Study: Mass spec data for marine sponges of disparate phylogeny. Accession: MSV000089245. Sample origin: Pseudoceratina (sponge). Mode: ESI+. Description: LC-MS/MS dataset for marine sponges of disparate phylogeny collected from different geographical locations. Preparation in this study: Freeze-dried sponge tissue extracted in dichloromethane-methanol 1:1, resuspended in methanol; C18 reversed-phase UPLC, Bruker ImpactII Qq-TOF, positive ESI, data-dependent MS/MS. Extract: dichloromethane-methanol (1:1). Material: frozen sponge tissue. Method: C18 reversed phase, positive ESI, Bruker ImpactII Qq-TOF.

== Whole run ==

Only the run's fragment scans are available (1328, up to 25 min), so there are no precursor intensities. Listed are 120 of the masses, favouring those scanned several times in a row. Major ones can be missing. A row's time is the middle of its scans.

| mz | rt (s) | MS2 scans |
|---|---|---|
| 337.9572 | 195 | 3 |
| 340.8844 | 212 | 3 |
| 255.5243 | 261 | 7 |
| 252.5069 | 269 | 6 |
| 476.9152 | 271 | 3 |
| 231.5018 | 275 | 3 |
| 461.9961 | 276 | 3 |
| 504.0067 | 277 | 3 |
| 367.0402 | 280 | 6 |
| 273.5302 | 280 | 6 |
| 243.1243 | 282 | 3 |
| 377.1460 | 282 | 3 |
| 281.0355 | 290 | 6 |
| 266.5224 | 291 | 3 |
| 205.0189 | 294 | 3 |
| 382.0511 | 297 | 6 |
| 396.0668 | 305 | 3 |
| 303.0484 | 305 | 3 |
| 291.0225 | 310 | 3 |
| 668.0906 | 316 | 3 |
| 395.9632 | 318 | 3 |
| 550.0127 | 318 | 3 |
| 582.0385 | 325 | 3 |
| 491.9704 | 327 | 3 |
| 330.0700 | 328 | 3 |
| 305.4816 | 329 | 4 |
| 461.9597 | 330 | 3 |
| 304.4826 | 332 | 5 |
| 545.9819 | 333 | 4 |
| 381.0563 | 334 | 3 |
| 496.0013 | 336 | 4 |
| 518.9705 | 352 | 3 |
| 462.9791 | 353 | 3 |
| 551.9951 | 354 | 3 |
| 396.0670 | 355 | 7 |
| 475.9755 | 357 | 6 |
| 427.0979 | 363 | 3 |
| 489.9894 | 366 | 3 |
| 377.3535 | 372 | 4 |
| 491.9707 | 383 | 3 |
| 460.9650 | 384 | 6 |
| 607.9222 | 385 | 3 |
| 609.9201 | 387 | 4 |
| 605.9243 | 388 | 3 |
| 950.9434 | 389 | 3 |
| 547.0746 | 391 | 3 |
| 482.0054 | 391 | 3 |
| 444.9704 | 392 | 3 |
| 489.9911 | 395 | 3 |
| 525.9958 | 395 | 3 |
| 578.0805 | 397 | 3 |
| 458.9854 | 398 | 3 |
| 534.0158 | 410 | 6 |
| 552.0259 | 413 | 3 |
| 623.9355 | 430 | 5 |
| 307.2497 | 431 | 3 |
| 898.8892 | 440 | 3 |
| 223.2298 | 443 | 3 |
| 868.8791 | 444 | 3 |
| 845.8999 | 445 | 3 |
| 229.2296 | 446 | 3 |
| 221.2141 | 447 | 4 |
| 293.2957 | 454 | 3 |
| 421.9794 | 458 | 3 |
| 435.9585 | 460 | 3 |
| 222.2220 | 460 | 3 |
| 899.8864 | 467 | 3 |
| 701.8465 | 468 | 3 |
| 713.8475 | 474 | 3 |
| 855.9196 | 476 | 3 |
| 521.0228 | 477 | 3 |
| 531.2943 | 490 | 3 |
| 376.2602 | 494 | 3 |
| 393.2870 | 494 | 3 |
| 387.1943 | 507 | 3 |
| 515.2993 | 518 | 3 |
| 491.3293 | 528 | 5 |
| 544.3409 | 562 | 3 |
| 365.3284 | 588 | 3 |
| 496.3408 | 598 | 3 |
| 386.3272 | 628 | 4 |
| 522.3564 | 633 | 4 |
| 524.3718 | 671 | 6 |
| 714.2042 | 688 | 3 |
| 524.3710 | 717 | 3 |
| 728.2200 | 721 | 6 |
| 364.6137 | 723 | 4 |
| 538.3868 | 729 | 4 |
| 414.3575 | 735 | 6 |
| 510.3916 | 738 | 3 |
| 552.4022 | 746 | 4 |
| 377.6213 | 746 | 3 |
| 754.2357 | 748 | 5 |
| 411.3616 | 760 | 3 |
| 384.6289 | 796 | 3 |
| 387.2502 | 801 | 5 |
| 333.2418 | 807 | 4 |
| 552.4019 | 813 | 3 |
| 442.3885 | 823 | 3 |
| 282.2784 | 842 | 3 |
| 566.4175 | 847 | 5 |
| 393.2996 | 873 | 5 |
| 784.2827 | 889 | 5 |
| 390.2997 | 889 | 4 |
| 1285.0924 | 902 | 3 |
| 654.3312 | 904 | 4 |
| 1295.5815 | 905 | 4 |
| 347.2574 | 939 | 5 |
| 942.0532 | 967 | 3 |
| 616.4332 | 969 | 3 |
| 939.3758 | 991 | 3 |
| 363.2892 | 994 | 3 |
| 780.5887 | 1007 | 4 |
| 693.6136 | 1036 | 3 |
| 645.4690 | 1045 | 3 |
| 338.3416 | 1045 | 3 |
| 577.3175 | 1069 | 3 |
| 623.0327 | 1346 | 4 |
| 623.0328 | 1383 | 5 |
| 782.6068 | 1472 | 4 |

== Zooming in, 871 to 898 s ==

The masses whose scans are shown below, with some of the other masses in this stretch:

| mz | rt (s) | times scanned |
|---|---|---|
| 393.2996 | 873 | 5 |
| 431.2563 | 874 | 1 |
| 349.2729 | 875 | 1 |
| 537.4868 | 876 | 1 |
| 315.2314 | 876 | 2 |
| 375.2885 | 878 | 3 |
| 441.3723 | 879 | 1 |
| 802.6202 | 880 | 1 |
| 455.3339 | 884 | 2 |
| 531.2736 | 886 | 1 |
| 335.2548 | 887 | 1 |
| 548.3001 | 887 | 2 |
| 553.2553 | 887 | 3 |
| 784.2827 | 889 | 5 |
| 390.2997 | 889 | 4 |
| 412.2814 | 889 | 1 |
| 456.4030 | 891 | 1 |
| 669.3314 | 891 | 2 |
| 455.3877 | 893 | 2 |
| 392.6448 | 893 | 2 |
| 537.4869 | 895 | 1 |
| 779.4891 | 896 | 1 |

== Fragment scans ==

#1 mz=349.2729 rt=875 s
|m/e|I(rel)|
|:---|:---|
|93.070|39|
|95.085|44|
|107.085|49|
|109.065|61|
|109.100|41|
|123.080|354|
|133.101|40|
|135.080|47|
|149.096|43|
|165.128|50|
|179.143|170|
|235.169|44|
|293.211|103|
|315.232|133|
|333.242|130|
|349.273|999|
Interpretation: Likely formula C22H36O3 ([M+H]+, ion C22H37O3+).
Possible structures for C22H36O3 [M+H]+ (probability):
- CCCC=Cc1oc(CCCCCCCCCCC(=O)O)c(C)c1C: 0.21
- not listed: 0.79

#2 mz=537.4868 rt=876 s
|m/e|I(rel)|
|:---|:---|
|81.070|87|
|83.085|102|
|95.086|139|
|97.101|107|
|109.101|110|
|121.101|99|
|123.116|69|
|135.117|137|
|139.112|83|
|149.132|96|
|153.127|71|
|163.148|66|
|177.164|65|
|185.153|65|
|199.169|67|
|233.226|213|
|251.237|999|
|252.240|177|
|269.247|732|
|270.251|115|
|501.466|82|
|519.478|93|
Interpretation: Assigned ions: 269.247 C17H33O2+, 251.237 C17H31O+. The ion is C34H65O4+. Likely class: Fatty Acyls.

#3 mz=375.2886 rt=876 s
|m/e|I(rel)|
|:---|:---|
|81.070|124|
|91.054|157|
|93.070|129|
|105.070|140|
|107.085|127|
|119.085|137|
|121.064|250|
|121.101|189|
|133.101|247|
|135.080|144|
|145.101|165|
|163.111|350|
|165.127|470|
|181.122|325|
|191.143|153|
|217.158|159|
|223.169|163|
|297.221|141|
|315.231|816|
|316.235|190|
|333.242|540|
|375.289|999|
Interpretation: Fragment formulas: 333.242 C21H33O3+, 315.231 C21H31O2+, 165.127 C11H17O+, 163.111 C11H15O+. Best ion formula, uncertain: C24H39O3+.

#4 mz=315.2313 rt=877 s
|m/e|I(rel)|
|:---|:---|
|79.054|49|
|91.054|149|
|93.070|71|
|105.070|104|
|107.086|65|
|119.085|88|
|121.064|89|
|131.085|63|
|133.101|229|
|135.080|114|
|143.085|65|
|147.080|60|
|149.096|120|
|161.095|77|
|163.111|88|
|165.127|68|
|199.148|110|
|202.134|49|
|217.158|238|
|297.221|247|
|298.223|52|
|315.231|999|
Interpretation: Peaks explained: 297.221 C21H29O+, 217.158 C15H21O+, 133.101 C10H13+, 91.054 C7H7+. The ion is C21H31O2+.

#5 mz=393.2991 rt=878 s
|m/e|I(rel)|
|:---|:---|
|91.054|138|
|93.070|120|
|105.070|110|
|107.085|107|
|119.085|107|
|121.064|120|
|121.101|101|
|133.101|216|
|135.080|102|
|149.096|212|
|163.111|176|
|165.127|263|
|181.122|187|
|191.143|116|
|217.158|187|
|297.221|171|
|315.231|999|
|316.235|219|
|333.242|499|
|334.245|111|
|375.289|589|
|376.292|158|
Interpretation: Assigned product ions: 375.289 C24H39O3+, 333.242 C21H33O3+, 315.231 C21H31O2+, 165.127 C11H17O+, 149.096 C10H13O+, 133.101 C10H13+. The ion is C24H41O4+.

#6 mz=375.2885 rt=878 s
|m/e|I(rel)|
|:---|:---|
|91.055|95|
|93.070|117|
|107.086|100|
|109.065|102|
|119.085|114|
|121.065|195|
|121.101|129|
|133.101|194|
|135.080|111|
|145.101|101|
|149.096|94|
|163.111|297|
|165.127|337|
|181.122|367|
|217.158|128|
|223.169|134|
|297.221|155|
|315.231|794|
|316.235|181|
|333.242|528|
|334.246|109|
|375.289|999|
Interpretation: Best ion formula, uncertain: C24H39O3+.

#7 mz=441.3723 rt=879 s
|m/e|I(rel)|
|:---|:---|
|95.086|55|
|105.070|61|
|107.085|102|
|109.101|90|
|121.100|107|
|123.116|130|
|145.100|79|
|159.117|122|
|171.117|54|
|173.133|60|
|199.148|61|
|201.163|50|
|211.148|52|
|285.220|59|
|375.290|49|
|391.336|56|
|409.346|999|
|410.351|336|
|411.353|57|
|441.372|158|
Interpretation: Fragment formulas: 409.346 C29H45O+, 123.116 C9H15+. The ion is C30H49O2+.

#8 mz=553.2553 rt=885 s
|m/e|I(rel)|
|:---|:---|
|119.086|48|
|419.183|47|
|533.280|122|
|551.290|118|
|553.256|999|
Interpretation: Best ion formula, uncertain: C33H38NaO6+. This ion alone may not settle the call.

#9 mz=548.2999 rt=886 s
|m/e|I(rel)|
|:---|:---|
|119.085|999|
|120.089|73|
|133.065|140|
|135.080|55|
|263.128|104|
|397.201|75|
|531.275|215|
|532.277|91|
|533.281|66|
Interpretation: Likely formula C33H38O6 ([M+NH4]+, ion C33H42NO6+). This scan alone may not settle the call.

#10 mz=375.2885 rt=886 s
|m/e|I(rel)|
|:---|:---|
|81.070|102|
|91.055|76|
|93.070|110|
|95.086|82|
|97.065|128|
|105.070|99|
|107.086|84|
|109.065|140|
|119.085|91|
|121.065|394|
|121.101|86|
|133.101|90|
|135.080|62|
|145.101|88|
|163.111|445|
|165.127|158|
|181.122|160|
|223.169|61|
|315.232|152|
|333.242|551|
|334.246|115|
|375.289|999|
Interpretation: Best ion formula, uncertain: C24H39O3+.

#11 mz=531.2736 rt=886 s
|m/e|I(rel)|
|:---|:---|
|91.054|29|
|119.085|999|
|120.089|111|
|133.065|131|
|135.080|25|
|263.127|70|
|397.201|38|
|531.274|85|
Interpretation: Elutes with scan 9, and together they fit one molecule, C33H38O6, as [M+NH4]+ there and [M+H]+ here. The ion is then C33H39O6+.

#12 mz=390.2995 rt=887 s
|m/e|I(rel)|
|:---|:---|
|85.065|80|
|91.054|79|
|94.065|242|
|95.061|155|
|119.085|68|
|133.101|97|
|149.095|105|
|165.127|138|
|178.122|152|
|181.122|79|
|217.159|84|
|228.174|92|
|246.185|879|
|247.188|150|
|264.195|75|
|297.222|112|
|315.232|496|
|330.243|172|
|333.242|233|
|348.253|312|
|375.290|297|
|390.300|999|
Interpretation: Assigned ions: 348.253 C21H34NO3+, 315.232 C21H31O2+, 246.185 C16H24NO+. Best ion formula, uncertain: C24H40NO3+.

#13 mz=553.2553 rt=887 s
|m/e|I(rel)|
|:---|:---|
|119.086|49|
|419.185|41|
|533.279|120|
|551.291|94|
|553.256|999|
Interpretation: Appears at about the same time as scan 9, and together they fit one molecule, C33H38O6, as [M+NH4]+ there and [M+Na]+ here. The ion is then C33H38NaO6+.

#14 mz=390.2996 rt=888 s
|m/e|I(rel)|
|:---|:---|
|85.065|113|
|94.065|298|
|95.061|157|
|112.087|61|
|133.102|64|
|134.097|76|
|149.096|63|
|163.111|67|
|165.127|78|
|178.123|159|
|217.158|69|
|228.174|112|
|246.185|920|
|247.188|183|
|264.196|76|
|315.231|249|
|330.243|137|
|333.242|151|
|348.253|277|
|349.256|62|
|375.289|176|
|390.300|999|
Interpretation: Best ion formula, uncertain: C24H40NO3+.

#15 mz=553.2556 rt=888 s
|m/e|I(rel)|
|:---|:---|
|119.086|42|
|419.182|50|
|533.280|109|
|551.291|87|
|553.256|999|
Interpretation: Comes out with scan 9, and together they fit one molecule, C33H38O6, as [M+NH4]+ there and [M+Na]+ here. The ion is then C33H38NaO6+.

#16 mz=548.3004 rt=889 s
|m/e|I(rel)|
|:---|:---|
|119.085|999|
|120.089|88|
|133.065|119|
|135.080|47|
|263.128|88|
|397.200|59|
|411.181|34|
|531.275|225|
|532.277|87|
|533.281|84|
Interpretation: Likely formula C33H38O6 ([M+NH4]+, ion C33H42NO6+). This scan alone may not settle the call.

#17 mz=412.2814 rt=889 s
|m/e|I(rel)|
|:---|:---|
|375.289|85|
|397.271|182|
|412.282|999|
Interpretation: Best ion formula, uncertain: C26H38NO3+. This scan alone may not settle the call.

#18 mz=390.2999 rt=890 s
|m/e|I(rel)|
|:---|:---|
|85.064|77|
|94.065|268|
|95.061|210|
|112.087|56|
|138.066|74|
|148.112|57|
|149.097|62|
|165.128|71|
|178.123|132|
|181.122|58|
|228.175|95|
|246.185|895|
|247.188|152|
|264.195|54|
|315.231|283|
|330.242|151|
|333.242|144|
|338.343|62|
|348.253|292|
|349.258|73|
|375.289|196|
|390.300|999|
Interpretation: Best ion formula, uncertain: C24H40NO3+.

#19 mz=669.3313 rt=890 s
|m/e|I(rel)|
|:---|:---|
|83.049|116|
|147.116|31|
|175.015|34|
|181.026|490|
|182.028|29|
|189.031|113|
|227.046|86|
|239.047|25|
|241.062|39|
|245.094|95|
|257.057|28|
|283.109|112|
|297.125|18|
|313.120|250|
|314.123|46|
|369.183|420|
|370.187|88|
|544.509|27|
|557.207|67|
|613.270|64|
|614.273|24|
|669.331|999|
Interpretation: Best ion formula, uncertain: C34H55O9P2+.

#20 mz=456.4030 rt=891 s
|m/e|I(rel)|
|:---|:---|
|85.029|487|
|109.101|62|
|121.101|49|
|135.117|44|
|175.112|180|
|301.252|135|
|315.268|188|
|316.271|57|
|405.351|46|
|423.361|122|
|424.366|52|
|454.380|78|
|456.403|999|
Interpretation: Best ion formula, uncertain: C27H54NO4+. This scan alone may not settle the call.

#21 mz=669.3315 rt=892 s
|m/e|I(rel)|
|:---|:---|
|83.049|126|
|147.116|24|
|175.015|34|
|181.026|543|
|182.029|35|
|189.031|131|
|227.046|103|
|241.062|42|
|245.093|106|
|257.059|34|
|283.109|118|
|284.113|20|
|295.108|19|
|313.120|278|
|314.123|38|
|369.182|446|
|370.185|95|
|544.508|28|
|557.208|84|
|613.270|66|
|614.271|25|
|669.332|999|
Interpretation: Assigned ions: 369.182 C19H30O5P+, 245.093 C11H18O4P+, 227.046 C10H12O4P+, 189.031 C7H10O4P+, 181.026 C5H10O5P+, 83.049 C5H7O+. Best ion formula, uncertain: C34H55O9P2+.

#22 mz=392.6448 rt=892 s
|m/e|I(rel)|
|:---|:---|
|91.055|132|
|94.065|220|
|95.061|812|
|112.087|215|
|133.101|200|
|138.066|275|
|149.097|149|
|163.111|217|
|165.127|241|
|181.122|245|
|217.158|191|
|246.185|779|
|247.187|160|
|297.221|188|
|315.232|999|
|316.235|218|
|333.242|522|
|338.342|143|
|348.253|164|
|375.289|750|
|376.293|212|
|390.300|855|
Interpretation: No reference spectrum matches. No formula scored well. Low-mass fragments fit 95.061 C5H7N2+, 91.055 C7H7+.

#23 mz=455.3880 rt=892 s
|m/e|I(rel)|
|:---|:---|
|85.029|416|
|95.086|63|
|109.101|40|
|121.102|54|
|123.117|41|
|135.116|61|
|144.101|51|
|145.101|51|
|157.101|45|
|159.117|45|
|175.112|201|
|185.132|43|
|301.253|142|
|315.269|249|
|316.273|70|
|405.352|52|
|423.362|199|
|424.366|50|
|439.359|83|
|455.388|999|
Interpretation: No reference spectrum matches. No formula scored well. Mass differences fit CH4O to 423.362. Low-mass fragments fit 159.117 C12H15+, 157.101 C12H13+, 121.102 C9H13+, 95.086 C7H11+, 85.029 C4H5O2+.

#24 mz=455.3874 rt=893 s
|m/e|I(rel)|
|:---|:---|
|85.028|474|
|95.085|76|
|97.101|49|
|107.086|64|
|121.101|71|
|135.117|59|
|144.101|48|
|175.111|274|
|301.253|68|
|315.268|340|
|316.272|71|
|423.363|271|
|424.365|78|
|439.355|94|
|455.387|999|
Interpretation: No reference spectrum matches. No formula scored well. Mass differences fit CH4O to 423.363. Low-mass fragments fit 121.101 C9H13+, 107.086 C8H11+, 97.101 C7H13+, 95.085 C7H11+.

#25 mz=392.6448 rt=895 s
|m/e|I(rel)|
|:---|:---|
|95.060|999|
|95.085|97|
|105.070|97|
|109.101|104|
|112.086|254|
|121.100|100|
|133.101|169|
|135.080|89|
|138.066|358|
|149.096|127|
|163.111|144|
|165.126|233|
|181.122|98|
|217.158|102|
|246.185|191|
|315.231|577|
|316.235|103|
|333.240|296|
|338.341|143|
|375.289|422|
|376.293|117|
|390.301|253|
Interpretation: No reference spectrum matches. No formula scored well. Low-mass fragments fit 95.060 C5H7N2+.

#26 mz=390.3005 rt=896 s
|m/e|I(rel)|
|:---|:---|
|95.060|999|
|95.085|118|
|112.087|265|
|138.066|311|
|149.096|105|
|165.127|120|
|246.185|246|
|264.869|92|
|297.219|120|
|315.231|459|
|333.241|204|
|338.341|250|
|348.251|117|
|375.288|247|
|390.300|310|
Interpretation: Best ion formula, uncertain: C24H40NO3+. This scan alone may not settle the call.

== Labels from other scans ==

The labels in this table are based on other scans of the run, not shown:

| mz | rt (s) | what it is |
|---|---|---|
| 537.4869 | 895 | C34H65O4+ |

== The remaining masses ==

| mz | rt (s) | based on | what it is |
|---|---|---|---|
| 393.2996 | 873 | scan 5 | C24H41O4+ |
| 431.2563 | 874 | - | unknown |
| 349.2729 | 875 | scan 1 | probably C22H36O3 [M+H]+ |
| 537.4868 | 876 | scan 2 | C34H65O4+ |
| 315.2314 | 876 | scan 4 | C21H31O2+ |
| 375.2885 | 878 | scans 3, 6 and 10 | tentatively C24H39O3+ |
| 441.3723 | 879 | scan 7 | C30H49O2+ |
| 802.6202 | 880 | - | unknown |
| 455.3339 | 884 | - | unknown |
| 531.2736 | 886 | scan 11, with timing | probably [M+H]+ of the molecule that gives 548.3001 (C33H38O6) |
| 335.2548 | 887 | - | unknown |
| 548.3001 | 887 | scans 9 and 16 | probably C33H38O6 [M+NH4]+ |
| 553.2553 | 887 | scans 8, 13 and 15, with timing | probably [M+Na]+ of the molecule that gives 548.3001 (C33H38O6) |
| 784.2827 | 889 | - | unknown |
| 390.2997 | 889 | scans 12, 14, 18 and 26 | tentatively C24H40NO3+ |
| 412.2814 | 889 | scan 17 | tentatively C26H38NO3+ |
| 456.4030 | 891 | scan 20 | tentatively C27H54NO4+ |
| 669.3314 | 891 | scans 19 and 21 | tentatively C34H55O9P2+ |
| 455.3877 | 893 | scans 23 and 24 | unknown |
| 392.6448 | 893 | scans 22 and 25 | unknown |
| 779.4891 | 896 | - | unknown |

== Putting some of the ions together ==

- At 887 s, 3 masses probably come from one molecule, C33H38O6: 548.3001 [M+NH4]+, 531.2736 [M+H]+ and 553.2553 [M+Na]+.